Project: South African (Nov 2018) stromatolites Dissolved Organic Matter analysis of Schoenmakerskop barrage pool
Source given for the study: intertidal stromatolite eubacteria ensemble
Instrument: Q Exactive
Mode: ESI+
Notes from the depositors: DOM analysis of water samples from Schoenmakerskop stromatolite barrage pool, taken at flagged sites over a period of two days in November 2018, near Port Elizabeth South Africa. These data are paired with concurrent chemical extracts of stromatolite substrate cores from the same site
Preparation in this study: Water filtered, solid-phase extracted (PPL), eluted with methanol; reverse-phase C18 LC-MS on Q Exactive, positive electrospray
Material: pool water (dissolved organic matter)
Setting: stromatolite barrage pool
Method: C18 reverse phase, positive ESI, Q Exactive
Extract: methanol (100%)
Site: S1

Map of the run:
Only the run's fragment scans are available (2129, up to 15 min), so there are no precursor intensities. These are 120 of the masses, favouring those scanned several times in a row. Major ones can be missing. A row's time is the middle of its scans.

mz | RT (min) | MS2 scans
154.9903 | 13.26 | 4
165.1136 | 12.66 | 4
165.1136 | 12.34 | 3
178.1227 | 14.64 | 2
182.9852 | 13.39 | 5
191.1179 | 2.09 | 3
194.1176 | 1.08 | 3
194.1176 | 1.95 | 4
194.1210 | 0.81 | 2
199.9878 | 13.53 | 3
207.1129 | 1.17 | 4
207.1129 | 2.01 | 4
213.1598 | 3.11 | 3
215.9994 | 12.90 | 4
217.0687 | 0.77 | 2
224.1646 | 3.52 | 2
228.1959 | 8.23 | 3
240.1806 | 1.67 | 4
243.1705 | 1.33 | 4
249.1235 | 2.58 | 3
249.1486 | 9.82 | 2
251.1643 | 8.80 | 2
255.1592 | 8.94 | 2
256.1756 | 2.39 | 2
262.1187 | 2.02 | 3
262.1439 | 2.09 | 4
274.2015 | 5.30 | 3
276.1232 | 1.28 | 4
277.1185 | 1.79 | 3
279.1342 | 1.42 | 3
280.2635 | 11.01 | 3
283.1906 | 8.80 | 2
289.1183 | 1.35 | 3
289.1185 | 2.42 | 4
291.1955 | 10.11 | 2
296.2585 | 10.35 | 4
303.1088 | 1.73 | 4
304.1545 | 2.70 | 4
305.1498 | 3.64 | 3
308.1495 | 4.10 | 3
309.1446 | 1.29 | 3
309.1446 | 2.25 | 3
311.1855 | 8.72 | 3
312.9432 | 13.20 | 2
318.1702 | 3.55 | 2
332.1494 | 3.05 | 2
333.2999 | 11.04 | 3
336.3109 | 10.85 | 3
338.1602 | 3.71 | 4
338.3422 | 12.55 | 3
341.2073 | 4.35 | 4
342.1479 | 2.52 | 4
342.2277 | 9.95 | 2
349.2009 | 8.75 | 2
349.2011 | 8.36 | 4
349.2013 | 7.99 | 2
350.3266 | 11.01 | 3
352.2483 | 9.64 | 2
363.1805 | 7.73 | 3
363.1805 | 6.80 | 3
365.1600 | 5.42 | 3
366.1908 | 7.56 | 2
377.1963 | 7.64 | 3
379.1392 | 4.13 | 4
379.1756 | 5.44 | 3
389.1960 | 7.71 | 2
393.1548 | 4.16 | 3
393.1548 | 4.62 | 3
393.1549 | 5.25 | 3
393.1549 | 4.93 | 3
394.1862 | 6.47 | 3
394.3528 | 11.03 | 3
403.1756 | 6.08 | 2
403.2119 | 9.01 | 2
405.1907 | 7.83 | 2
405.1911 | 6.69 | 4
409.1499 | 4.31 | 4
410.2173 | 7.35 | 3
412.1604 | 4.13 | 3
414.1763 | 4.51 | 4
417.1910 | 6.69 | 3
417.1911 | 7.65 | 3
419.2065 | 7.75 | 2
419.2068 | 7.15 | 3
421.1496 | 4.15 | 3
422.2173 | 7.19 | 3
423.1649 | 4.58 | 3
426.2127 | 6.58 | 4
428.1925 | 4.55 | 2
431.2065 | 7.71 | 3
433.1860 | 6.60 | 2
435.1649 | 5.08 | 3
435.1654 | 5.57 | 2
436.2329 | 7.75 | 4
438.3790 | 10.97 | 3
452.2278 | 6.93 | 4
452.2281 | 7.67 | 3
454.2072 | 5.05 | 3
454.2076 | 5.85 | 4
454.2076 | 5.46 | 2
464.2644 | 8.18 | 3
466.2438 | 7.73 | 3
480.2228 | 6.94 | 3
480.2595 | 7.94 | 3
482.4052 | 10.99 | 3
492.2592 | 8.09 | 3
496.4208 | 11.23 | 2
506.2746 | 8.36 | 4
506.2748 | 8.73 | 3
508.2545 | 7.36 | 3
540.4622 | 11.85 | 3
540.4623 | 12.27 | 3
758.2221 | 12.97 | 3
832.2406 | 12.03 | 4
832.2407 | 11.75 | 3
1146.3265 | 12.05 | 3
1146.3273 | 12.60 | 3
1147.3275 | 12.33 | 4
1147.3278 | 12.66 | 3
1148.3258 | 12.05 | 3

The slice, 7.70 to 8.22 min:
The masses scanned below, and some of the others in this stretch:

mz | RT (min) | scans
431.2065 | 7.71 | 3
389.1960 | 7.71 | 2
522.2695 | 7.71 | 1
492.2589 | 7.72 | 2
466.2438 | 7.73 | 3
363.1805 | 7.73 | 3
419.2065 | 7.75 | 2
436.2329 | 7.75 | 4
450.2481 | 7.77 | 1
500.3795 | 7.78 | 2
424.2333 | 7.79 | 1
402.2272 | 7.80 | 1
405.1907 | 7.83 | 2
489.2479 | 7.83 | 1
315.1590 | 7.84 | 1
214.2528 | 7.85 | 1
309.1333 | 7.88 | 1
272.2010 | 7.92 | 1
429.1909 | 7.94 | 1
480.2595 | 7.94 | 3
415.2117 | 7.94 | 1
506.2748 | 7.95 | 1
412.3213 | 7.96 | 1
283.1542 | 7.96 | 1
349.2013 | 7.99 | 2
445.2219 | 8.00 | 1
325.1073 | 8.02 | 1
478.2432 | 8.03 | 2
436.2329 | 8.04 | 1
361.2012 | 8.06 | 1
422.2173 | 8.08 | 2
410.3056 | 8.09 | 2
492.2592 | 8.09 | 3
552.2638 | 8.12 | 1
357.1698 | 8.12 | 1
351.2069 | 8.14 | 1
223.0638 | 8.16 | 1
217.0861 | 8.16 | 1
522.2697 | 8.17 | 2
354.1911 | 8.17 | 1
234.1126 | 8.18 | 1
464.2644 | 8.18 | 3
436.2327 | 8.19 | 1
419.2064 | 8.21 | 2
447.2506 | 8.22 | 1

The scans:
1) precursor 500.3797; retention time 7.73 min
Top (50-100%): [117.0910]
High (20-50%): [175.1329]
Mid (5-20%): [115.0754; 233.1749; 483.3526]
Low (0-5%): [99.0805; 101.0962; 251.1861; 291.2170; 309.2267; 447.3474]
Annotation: [M+NH4]+ of C24H50O9, probably PPG (8), CC(O)COC(C)COC(C)COC(C)COC(C)COC(C)COC(C)COC(C)CO. Confidence 0.77. Likely class: Organooxygen compounds.
Peak formulas, by exact mass:
  99.0805 C6H11O+
  115.0754 C6H11O2+
  117.0910 C6H13O2+
  175.1329 C9H19O3+
  233.1749 C12H25O4+
  483.3526 C24H51O9+ (NH3 lost)
Possible structures for C24H50O9 [M+NH4]+ (probability):
  PPG (8), CC(O)COC(C)COC(C)COC(C)COC(C)COC(C)COC(C)COC(C)CO: 0.77
  OCCCOCCCOCCCOCCCOCCCOCCCOCCCOCCCO: 0.05
  CC(O)COC(C)COC(C)COC(C)COCC(C)OCC(C)OCC(C)OCC(C)O: 0.04
  not listed: 0.14

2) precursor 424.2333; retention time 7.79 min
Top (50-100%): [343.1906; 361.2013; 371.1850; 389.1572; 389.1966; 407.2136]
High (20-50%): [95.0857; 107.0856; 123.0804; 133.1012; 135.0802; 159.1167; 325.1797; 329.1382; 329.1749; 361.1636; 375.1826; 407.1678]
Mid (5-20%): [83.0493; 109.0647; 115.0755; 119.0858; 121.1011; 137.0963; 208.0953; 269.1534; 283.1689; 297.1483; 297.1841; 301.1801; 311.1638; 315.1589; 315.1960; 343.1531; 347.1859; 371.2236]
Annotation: Ion C22H34NO7+, likely [M+NH4]+ of C22H30O7; structure open. Confidence 0.95.
Peak formulas, by exact mass:
  83.0493 C5H7O+
  95.0857 C7H11+
  107.0856 C8H11+
  109.0647 C7H9O+
  115.0755 C6H11O2+
  119.0858 C9H11+
  121.1011 C9H13+
  123.0804 C8H11O+
  133.1012 C10H13+
  135.0802 C9H11O+
  137.0963 C9H13O+
  159.1167 C12H15+
  283.1689 C19H23O2+
  297.1483 C19H21O3+
  297.1841 C20H25O2+
  301.1801 C19H25O3+
  311.1638 C20H23O3+
  315.1589 C19H23O4+
  315.1960 C20H27O3+
  325.1797 C21H25O3+
  329.1382 C19H21O5+
  329.1749 C20H25O4+
  343.1531 C20H23O5+
  343.1906 C21H27O4+
  347.1859 C20H27O5+ (C2H7NO2 lost)
  361.1636 C20H25O6+
  361.2013 C21H29O5+ (CH5NO2 lost)
  371.1850 C22H27O5+ (2 H2O + NH3 lost)
  389.1966 C22H29O6+ (H2O + NH3 lost)

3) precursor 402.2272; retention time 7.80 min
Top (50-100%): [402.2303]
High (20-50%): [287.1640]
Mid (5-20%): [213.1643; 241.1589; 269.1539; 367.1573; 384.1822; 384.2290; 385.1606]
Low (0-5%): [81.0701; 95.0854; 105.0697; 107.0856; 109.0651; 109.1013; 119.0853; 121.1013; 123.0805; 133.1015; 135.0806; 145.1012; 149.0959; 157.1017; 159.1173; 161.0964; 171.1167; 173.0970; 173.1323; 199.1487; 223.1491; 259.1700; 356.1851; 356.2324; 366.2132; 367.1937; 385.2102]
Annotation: Low-mass fragments fit 173.1323 C13H17+, 171.1167 C13H15+, 157.1017 C12H13+, 149.0959 C10H13O+, 145.1012 C11H13+, 135.0806 C9H11O+, 133.1015 C10H13+, 123.0805 C8H11O+, 121.1013 C9H13+, 119.0853 C9H11+, 109.1013 C8H13+, 109.0651 C7H9O+, 107.0856 C8H11+, 105.0697 C8H9+, 95.0854 C7H11+, 81.0701 C6H9+. Formula candidates: C23H32NO5+ 0.44. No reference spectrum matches.

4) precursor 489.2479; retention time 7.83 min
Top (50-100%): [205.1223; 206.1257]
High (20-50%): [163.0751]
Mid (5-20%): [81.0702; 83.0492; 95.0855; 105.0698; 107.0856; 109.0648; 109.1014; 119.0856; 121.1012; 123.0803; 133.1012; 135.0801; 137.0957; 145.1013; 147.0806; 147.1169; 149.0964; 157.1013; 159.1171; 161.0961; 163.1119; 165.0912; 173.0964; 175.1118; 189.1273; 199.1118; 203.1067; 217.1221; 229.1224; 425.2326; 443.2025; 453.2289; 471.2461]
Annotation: Tentative composition C27H37O8+. Confidence 0.90.
Peak formulas, by exact mass:
  81.0702 C6H9+
  83.0492 C5H7O+
  95.0855 C7H11+
  105.0698 C8H9+
  107.0856 C8H11+
  109.0648 C7H9O+
  109.1014 C8H13+
  119.0856 C9H11+
  121.1012 C9H13+
  123.0803 C8H11O+
  133.1012 C10H13+
  135.0801 C9H11O+
  137.0957 C9H13O+
  145.1013 C11H13+
  147.0806 C10H11O+
  147.1169 C11H15+
  149.0964 C10H13O+
  157.1013 C12H13+
  159.1171 C12H15+
  161.0961 C11H13O+
  163.0751 C10H11O2+
  163.1119 C11H15O+
  165.0912 C10H13O2+
  173.0964 C12H13O+
  175.1118 C12H15O+
  189.1273 C13H17O+
  199.1118 C14H15O+
  203.1067 C13H15O2+
  205.1223 C13H17O2+
  217.1221 C14H17O2+
  229.1224 C15H17O2+
  425.2326 C26H33O5+ (CH2O2 + H2O lost)

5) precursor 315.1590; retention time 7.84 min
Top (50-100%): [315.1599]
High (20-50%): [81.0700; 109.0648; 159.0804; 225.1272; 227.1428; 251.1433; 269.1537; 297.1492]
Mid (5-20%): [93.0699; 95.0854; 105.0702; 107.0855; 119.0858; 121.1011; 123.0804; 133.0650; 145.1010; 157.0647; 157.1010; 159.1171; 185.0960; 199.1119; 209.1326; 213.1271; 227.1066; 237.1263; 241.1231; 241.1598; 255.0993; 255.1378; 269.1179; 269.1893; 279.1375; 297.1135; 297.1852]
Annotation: Ion formula C19H23O4+; adduct and structure open. Confidence 1.00.
Peak formulas, by exact mass:
  81.0700 C6H9+
  93.0699 C7H9+
  95.0854 C7H11+
  105.0702 C8H9+
  107.0855 C8H11+
  109.0648 C7H9O+
  119.0858 C9H11+
  121.1011 C9H13+
  123.0804 C8H11O+
  133.0650 C9H9O+
  145.1010 C11H13+
  157.0647 C11H9O+
  157.1010 C12H13+
  159.0804 C11H11O+
  159.1171 C12H15+
  185.0960 C13H13O+
  199.1119 C14H15O+
  209.1326 C16H17+
  213.1271 C15H17O+
  225.1272 C16H17O+ (C3H6O3 lost)
  227.1066 C15H15O2+ (C4H8O2 lost)
  227.1428 C16H19O+ (C3H4O3 lost)
  237.1263 C17H17O+ (C2H6O3 lost)
  241.1231 C16H17O2+ (C3H6O2 lost)
  251.1433 C18H19O+ (CH2O2 + H2O lost)
  255.1378 C17H19O2+ (C2H4O2 lost)
  269.1179 C17H17O3+ (C2H6O lost)
  269.1537 C18H21O2+ (CH2O2 lost)
  279.1375 C19H19O2+ (2 H2O lost)
  297.1492 C19H21O3+ (H2O lost)
  315.1599 precursor

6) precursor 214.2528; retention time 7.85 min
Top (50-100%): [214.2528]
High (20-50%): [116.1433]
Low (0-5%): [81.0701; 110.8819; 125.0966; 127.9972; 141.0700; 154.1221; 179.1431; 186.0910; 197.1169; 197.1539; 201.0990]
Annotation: Ion formula C14H32N+; adduct and structure open. Confidence 0.98. Likely class: Organonitrogen compounds.
Peak formulas, by exact mass:
  116.1433 C7H18N+ (C7H14 lost)
  214.2528 precursor

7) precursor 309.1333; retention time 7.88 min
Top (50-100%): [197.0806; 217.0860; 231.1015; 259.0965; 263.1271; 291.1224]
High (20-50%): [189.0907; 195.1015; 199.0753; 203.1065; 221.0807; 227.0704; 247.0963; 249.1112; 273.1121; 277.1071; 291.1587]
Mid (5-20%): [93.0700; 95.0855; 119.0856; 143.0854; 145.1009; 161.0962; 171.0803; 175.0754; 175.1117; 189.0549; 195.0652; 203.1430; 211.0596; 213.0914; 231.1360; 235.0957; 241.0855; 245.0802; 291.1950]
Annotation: Ion C16H21O6+, likely [M+H]+ of C16H20O6; structure open. Confidence 0.82.
Peak formulas, by exact mass:
  93.0700 C7H9+
  95.0855 C7H11+
  119.0856 C9H11+
  143.0854 C11H11+
  145.1009 C11H13+
  161.0962 C11H13O+
  171.0803 C12H11O+
  175.0754 C11H11O2+
  175.1117 C12H15O+
  189.0549 C11H9O3+
  189.0907 C12H13O2+
  195.0652 C10H11O4+
  195.1015 C11H15O3+
  197.0806 C10H13O4+
  199.0753 C13H11O2+
  203.1065 C13H15O2+
  203.1430 C14H19O+
  211.0596 C10H11O5+ (C6H10O lost)
  213.0914 C14H13O2+
  217.0860 C13H13O3+ (C3H8O3 lost)
  221.0807 C12H13O4+ (C4H8O2 lost)
  227.0704 C14H11O3+
  231.1015 C14H15O3+ (C2H6O3 lost)
  235.0957 C13H15O4+ (C3H6O2 lost)
  241.0855 C15H13O3+
  245.0802 C14H13O4+
  247.0963 C14H15O4+ (C2H6O2 lost)
  249.1112 C14H17O4+ (C2H4O2 lost)
  259.0965 C15H15O4+
  263.1271 C15H19O4+ (CH2O2 lost)
  273.1121 C16H17O4+ (2 H2O lost)
  277.1071 C15H17O5+ (CH4O lost)
  291.1224 C16H19O5+ (H2O lost)
Possible structures for C16H20O6 [M+H]+ (probability):
  COC1=C(OC)C(=O)C(CC=C(C)CCC(=O)O)=C(C)C1=O: 0.10
  COC1=C(OC)C(=O)C(CCC2(C)CCC(=O)O2)=C(C)C1=O: 0.07
  COCC12C(=O)C(OC)=CC(=O)C1CC=C(C)C2CC(=O)O: 0.05
  not listed: 0.78

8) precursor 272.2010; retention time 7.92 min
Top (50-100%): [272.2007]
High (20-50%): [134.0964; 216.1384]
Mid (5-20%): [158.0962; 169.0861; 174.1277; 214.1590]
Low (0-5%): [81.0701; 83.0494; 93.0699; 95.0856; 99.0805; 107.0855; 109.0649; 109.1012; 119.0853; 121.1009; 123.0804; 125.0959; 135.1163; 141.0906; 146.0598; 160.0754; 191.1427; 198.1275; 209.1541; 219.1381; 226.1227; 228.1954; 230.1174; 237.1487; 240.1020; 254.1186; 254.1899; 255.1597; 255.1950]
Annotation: Ion C18H26NO+, likely [M+H]+ of C18H25NO; structure open. Confidence 0.88.
Peak formulas, by exact mass:
  81.0701 C6H9+
  95.0856 C7H11+
  99.0805 C6H11O+
  109.1012 C8H13+
  121.1009 C9H13+
  134.0964 C9H12N+
  158.0962 C11H12N+
  160.0754 C10H10NO+
  174.1277 C12H16N+ (C6H10O lost)
  198.1275 C14H16N+ (C4H10O lost)
  214.1590 C15H20N+ (C3H6O lost)
  216.1384 C14H18NO+ (C4H8 lost)
  254.1899 C18H24N+ (H2O lost)
  272.2007 precursor

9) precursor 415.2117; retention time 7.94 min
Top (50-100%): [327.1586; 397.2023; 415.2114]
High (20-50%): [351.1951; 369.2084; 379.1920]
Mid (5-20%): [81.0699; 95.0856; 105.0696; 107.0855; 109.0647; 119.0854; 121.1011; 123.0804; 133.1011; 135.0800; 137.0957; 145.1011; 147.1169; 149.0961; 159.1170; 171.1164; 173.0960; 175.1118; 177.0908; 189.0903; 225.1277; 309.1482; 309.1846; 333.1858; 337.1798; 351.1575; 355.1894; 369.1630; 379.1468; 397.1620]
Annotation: Ion C24H31O6+, likely [M+H]+ of C24H30O6; structure open. Confidence 0.72.
Peak formulas, by exact mass:
  81.0699 C6H9+
  95.0856 C7H11+
  105.0696 C8H9+
  107.0855 C8H11+
  109.0647 C7H9O+
  119.0854 C9H11+
  121.1011 C9H13+
  123.0804 C8H11O+
  133.1011 C10H13+
  135.0800 C9H11O+
  137.0957 C9H13O+
  145.1011 C11H13+
  147.1169 C11H15+
  149.0961 C10H13O+
  159.1170 C12H15+
  171.1164 C13H15+
  173.0960 C12H13O+
  175.1118 C12H15O+
  177.0908 C11H13O2+
  189.0903 C12H13O2+
  225.1277 C16H17O+
  309.1482 C20H21O3+
  309.1846 C21H25O2+
  327.1586 C20H23O4+ (C4H8O2 lost)
  333.1858 C23H25O2+
  337.1798 C22H25O3+ (C2H6O3 lost)
  351.1951 C23H27O3+ (CH2O2 + H2O lost)
  355.1894 C22H27O4+ (C2H4O2 lost)
  415.2114 precursor

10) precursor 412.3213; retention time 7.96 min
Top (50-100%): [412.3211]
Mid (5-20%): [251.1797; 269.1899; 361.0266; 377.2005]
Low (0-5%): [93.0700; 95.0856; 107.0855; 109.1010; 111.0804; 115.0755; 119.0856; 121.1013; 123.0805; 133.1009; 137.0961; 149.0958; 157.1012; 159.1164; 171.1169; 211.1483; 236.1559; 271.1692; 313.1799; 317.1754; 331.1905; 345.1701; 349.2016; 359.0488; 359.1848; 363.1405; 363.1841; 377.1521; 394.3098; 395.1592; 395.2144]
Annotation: Ion formula C27H42NO2+; adduct and structure open. Confidence 0.96. Likely class: Steroids and steroid derivatives.
Peak formulas, by exact mass:
  93.0700 C7H9+
  95.0856 C7H11+
  107.0855 C8H11+
  109.1010 C8H13+
  111.0804 C7H11O+
  115.0755 C6H11O2+
  119.0856 C9H11+
  121.1013 C9H13+
  123.0805 C8H11O+
  133.1009 C10H13+
  137.0961 C9H13O+
  149.0958 C10H13O+
  157.1012 C12H13+
  159.1164 C12H15+
  171.1169 C13H15+
  211.1483 C16H19+
  236.1559 C18H20+•
  251.1797 C19H23+
  269.1899 C19H25O+
  271.1692 C18H23O2+
  394.3098 C27H40NO+ (H2O lost)
  412.3211 precursor

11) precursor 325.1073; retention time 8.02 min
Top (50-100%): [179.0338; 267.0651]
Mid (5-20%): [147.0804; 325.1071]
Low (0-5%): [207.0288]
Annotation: Ion C19H17O5+, likely [M+H]+ of C19H16O5; structure open. Confidence 1.00. Likely class: Coumarins and derivatives.
Peak formulas, by exact mass:
  147.0804 C10H11O+
  179.0338 C9H7O4+
  267.0651 C16H11O4+ (C3H6O lost)
  325.1071 precursor
Possible structures for C19H16O5 [M+H]+ (probability):
  6-hydroxywarfarin, CC(=O)CC(c1ccccc1)c1c(O)c2cc(O)ccc2oc1=O: 0.46
  7-Hydroxywarfarin, CC(=O)CC(c1ccccc1)c1c(O)c2ccc(O)cc2oc1=O: 0.25
  R-8-Hydroxywarfarin, CC(=O)CC(c1ccccc1)c1c(O)c2cccc(O)c2oc1=O: 0.17
  not listed: 0.12

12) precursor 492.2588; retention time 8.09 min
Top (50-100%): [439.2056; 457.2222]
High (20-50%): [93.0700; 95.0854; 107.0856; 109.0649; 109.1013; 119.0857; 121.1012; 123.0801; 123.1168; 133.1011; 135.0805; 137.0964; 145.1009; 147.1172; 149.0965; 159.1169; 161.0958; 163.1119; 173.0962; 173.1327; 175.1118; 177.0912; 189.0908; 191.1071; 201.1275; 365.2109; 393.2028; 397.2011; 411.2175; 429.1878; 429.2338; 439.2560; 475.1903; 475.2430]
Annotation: Ion formula C26H38NO8+; adduct and structure open. Confidence 0.96.
Peak formulas, by exact mass:
  93.0700 C7H9+
  95.0854 C7H11+
  107.0856 C8H11+
  109.0649 C7H9O+
  109.1013 C8H13+
  119.0857 C9H11+
  121.1012 C9H13+
  123.0801 C8H11O+
  123.1168 C9H15+
  133.1011 C10H13+
  135.0805 C9H11O+
  137.0964 C9H13O+
  145.1009 C11H13+
  147.1172 C11H15+
  149.0965 C10H13O+
  159.1169 C12H15+
  161.0958 C11H13O+
  163.1119 C11H15O+
  173.0962 C12H13O+
  173.1327 C13H17+
  175.1118 C12H15O+
  177.0912 C11H13O2+
  189.0908 C12H13O2+
  191.1071 C12H15O2+
  201.1275 C14H17O+
  365.2109 C24H29O3+
  397.2011 C24H29O5+
  411.2175 C25H31O5+
  439.2560 C23H37NO7+•
  457.2222 C26H33O7+ (H2O + NH3 lost)

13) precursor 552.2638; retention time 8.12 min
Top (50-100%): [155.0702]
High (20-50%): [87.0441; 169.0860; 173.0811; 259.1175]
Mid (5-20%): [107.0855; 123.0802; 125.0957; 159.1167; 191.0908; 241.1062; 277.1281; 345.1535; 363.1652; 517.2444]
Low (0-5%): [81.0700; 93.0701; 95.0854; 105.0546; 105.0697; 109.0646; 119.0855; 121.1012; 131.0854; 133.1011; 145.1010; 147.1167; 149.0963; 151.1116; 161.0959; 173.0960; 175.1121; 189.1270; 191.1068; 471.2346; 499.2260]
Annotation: Ion C24H42NO13+, likely [M+NH4]+ of C24H38O13; structure open. Confidence 0.97. Likely class: Carboxylic acids and derivatives.
Peak formulas, by exact mass:
  87.0441 C4H7O2+
  93.0701 C7H9+
  105.0546 C4H9O3+
  107.0855 C8H11+
  119.0855 C9H11+
  123.0802 C8H11O+
  125.0957 C8H13O+
  147.1167 C11H15+
  149.0963 C10H13O+
  155.0702 C8H11O3+
  159.1167 C12H15+
  169.0860 C9H13O3+
  173.0811 C8H13O4+
  189.1270 C13H17O+
  191.0908 C8H15O5+
  241.1062 C12H17O5+
  259.1175 C12H19O6+
  277.1281 C12H21O7+
  345.1535 C16H25O8+
  363.1652 C16H27O9+
Possible structures for C24H38O13 [M+NH4]+ (probability):
  CC(O)CC(=O)OC(C)CC(=O)OC(C)CC(=O)OC(C)CC(=O)OC(C)CC(=O)OC(C)CC(=O)O: 0.50
  not listed: 0.50

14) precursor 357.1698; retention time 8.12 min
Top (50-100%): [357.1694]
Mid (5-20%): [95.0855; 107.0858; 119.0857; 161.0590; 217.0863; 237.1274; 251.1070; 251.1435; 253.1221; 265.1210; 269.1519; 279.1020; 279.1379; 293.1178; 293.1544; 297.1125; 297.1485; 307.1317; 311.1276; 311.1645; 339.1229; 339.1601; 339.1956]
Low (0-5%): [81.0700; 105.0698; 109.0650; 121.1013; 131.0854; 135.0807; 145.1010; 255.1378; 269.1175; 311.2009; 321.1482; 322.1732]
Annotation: Ion formula C21H25O5+; adduct and structure open. Confidence 0.99.
Peak formulas, by exact mass:
  81.0700 C6H9+
  95.0855 C7H11+
  105.0698 C8H9+
  107.0858 C8H11+
  109.0650 C7H9O+
  119.0857 C9H11+
  121.1013 C9H13+
  131.0854 C10H11+
  135.0807 C9H11O+
  145.1010 C11H13+
  161.0590 C10H9O2+
  217.0863 C13H13O3+
  237.1274 C17H17O+
  251.1070 C17H15O2+
  251.1435 C18H19O+
  253.1221 C17H17O2+
  255.1378 C17H19O2+
  269.1175 C17H17O3+ (C4H8O2 lost)
  279.1020 C18H15O3+
  279.1379 C19H19O2+ (C2H6O3 lost)
  293.1178 C19H17O3+
  293.1544 C20H21O2+ (CH2O2 + H2O lost)
  297.1125 C18H17O4+ (C3H8O lost)
  297.1485 C19H21O3+ (C2H4O2 lost)
  311.1276 C19H19O4+ (C2H6O lost)
  311.1645 C20H23O3+ (CH2O2 lost)
  321.1482 C21H21O3+ (2 H2O lost)
  357.1694 precursor

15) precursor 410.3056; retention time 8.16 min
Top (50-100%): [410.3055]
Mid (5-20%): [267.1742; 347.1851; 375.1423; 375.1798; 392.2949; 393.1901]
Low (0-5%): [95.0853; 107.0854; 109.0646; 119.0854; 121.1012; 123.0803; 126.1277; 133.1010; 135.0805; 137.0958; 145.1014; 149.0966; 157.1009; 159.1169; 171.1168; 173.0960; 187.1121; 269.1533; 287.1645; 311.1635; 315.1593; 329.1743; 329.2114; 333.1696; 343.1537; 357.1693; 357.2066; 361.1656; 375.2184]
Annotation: Ion formula C27H40NO2+; adduct and structure open. Confidence 0.97.
Peak formulas, by exact mass:
  95.0853 C7H11+
  107.0854 C8H11+
  109.0646 C7H9O+
  119.0854 C9H11+
  121.1012 C9H13+
  123.0803 C8H11O+
  126.1277 C8H16N+
  133.1010 C10H13+
  135.0805 C9H11O+
  137.0958 C9H13O+
  145.1014 C11H13+
  149.0966 C10H13O+
  157.1009 C12H13+
  159.1169 C12H15+
  171.1168 C13H15+
  173.0960 C12H13O+
  187.1121 C13H15O+
  267.1742 C19H23O+
  269.1533 C18H21O2+
  392.2949 C27H38NO+ (H2O lost)
  410.3055 precursor

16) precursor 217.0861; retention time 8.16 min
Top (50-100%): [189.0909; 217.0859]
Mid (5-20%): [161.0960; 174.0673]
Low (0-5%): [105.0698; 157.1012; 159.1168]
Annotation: Ion formula C13H13O3+; adduct and structure open. Confidence 1.00.
Peak formulas, by exact mass:
  161.0960 C11H13O+ (C2O2 lost)
  189.0909 C12H13O2+ (CO lost)
  217.0859 precursor

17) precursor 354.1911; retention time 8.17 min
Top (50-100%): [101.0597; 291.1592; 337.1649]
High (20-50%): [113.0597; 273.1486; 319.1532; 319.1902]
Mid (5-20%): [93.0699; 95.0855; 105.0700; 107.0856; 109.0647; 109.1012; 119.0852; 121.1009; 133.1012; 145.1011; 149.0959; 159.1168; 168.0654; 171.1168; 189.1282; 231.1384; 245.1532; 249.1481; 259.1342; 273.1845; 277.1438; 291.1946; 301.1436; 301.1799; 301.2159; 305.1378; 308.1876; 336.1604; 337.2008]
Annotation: Ion formula C18H28NO6+; adduct and structure open. Confidence 1.00.
Peak formulas, by exact mass:
  93.0699 C7H9+
  95.0855 C7H11+
  101.0597 C5H9O2+
  105.0700 C8H9+
  107.0856 C8H11+
  109.0647 C7H9O+
  109.1012 C8H13+
  113.0597 C6H9O2+
  119.0852 C9H11+
  121.1009 C9H13+
  133.1012 C10H13+
  145.1011 C11H13+
  149.0959 C10H13O+
  159.1168 C12H15+
  168.0654 C8H10NO3+
  171.1168 C13H15+
  189.1282 C13H17O+
  231.1384 C15H19O2+
  245.1532 C16H21O2+
  249.1481 C15H21O3+
  273.1486 C17H21O3+
  277.1438 C16H21O4+ (C2H7NO2 lost)
  291.1592 C17H23O4+ (CH5NO2 lost)
  301.1436 C18H21O4+ (2 H2O + NH3 lost)
  305.1378 C17H21O5+
  319.1532 C18H23O5+ (H2O + NH3 lost)
  337.1649 C18H25O6+ (NH3 lost)

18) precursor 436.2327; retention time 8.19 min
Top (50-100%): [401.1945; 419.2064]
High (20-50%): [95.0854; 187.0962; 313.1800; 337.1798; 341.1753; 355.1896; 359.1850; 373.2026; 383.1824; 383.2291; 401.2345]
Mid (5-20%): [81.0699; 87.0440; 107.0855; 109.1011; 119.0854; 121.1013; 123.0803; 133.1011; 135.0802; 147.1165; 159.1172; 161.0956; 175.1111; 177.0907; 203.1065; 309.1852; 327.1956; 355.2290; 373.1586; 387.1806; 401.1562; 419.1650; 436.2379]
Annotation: Ion formula C23H34NO7+; adduct and structure open. Confidence 0.99.
Peak formulas, by exact mass:
  81.0699 C6H9+
  87.0440 C4H7O2+
  95.0854 C7H11+
  107.0855 C8H11+
  109.1011 C8H13+
  119.0854 C9H11+
  121.1013 C9H13+
  123.0803 C8H11O+
  133.1011 C10H13+
  135.0802 C9H11O+
  147.1165 C11H15+
  159.1172 C12H15+
  161.0956 C11H13O+
  175.1111 C12H15O+
  177.0907 C11H13O2+
  187.0962 C9H15O4+
  203.1065 C13H15O2+
  309.1852 C21H25O2+
  313.1800 C20H25O3+
  327.1956 C21H27O3+
  337.1798 C22H25O3+
  341.1753 C21H25O4+
  355.1896 C22H27O4+
  359.1850 C21H27O5+ (C2H7NO2 lost)
  383.2291 C20H33NO6+•
  387.1806 C22H27O6+
  401.1945 C23H29O6+ (H2O + NH3 lost)
  419.2064 C23H31O7+ (NH3 lost)
  436.2379 precursor

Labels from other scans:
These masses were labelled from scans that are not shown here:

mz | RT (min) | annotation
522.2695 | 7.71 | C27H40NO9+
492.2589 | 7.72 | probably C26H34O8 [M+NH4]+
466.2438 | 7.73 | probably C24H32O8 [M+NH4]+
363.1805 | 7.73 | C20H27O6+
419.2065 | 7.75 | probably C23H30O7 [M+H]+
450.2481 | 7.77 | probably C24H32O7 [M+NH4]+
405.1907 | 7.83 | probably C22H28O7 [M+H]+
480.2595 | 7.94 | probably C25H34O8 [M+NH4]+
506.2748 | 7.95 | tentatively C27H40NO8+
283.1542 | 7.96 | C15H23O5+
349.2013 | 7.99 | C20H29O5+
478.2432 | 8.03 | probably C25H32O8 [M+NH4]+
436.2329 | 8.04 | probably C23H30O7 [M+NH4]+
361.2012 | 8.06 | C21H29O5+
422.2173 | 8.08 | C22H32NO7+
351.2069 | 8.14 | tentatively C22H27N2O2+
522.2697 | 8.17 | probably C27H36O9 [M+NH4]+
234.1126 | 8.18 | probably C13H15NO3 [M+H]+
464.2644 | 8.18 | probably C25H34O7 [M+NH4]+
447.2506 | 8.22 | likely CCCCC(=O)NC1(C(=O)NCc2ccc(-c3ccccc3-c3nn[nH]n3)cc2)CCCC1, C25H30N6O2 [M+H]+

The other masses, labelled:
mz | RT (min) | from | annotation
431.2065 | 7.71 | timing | probably [M+H-H2O]+ of the molecule that gives 466.2438 (C24H32O8)
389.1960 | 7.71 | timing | probably [M+H-H2O]+ of the molecule that gives 424.2333 (C22H30O7)
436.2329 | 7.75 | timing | probably [M+NH4]+ of the molecule that gives 419.2065 (C23H30O7)
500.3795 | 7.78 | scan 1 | likely PPG (8), C24H50O9 [M+NH4]+, usually a lab contaminant
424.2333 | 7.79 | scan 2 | probably C22H30O7 [M+NH4]+
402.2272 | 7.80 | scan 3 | unknown
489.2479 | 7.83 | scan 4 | tentatively C27H37O8+
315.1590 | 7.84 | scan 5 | C19H23O4+
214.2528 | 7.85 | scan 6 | C14H32N+
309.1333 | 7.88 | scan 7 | probably C16H20O6 [M+H]+
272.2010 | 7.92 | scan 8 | probably C18H25NO [M+H]+
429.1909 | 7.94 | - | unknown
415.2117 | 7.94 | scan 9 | probably C24H30O6 [M+H]+
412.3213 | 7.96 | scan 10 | C27H42NO2+
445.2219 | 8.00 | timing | probably [M+H-H2O]+ of the molecule that gives 480.2595 (C25H34O8)
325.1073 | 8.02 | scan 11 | probably C19H16O5 [M+H]+
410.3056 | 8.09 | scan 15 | C27H40NO2+
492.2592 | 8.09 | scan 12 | C26H38NO8+
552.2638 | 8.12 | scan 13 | probably C24H38O13 [M+NH4]+
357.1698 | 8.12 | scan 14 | C21H25O5+
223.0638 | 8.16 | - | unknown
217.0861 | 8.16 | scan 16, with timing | probably [M+H-NH3]+ of the molecule that gives 234.1126 (C13H15NO3)
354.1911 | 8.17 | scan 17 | C18H28NO6+
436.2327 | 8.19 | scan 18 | C23H34NO7+
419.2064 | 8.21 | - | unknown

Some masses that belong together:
- At 7.73 min, 2 masses probably come from one molecule, C24H32O8: 466.2438 [M+NH4]+ and 431.2065 [M+H-H2O]+.
- At 7.75 min, 2 masses probably come from one molecule, C23H30O7: 419.2065 [M+H]+ and 436.2329 [M+NH4]+.
- At 7.79 min, 2 masses probably come from one molecule, C22H30O7: 424.2333 [M+NH4]+ and 389.1960 [M+H-H2O]+.
- At 7.94 min, 2 masses probably come from one molecule, C25H34O8: 480.2595 [M+NH4]+ and 445.2219 [M+H-H2O]+.
- At 8.18 min, 2 masses probably come from one molecule, C13H15NO3: 234.1126 [M+H]+ and 217.0861 [M+H-NH3]+.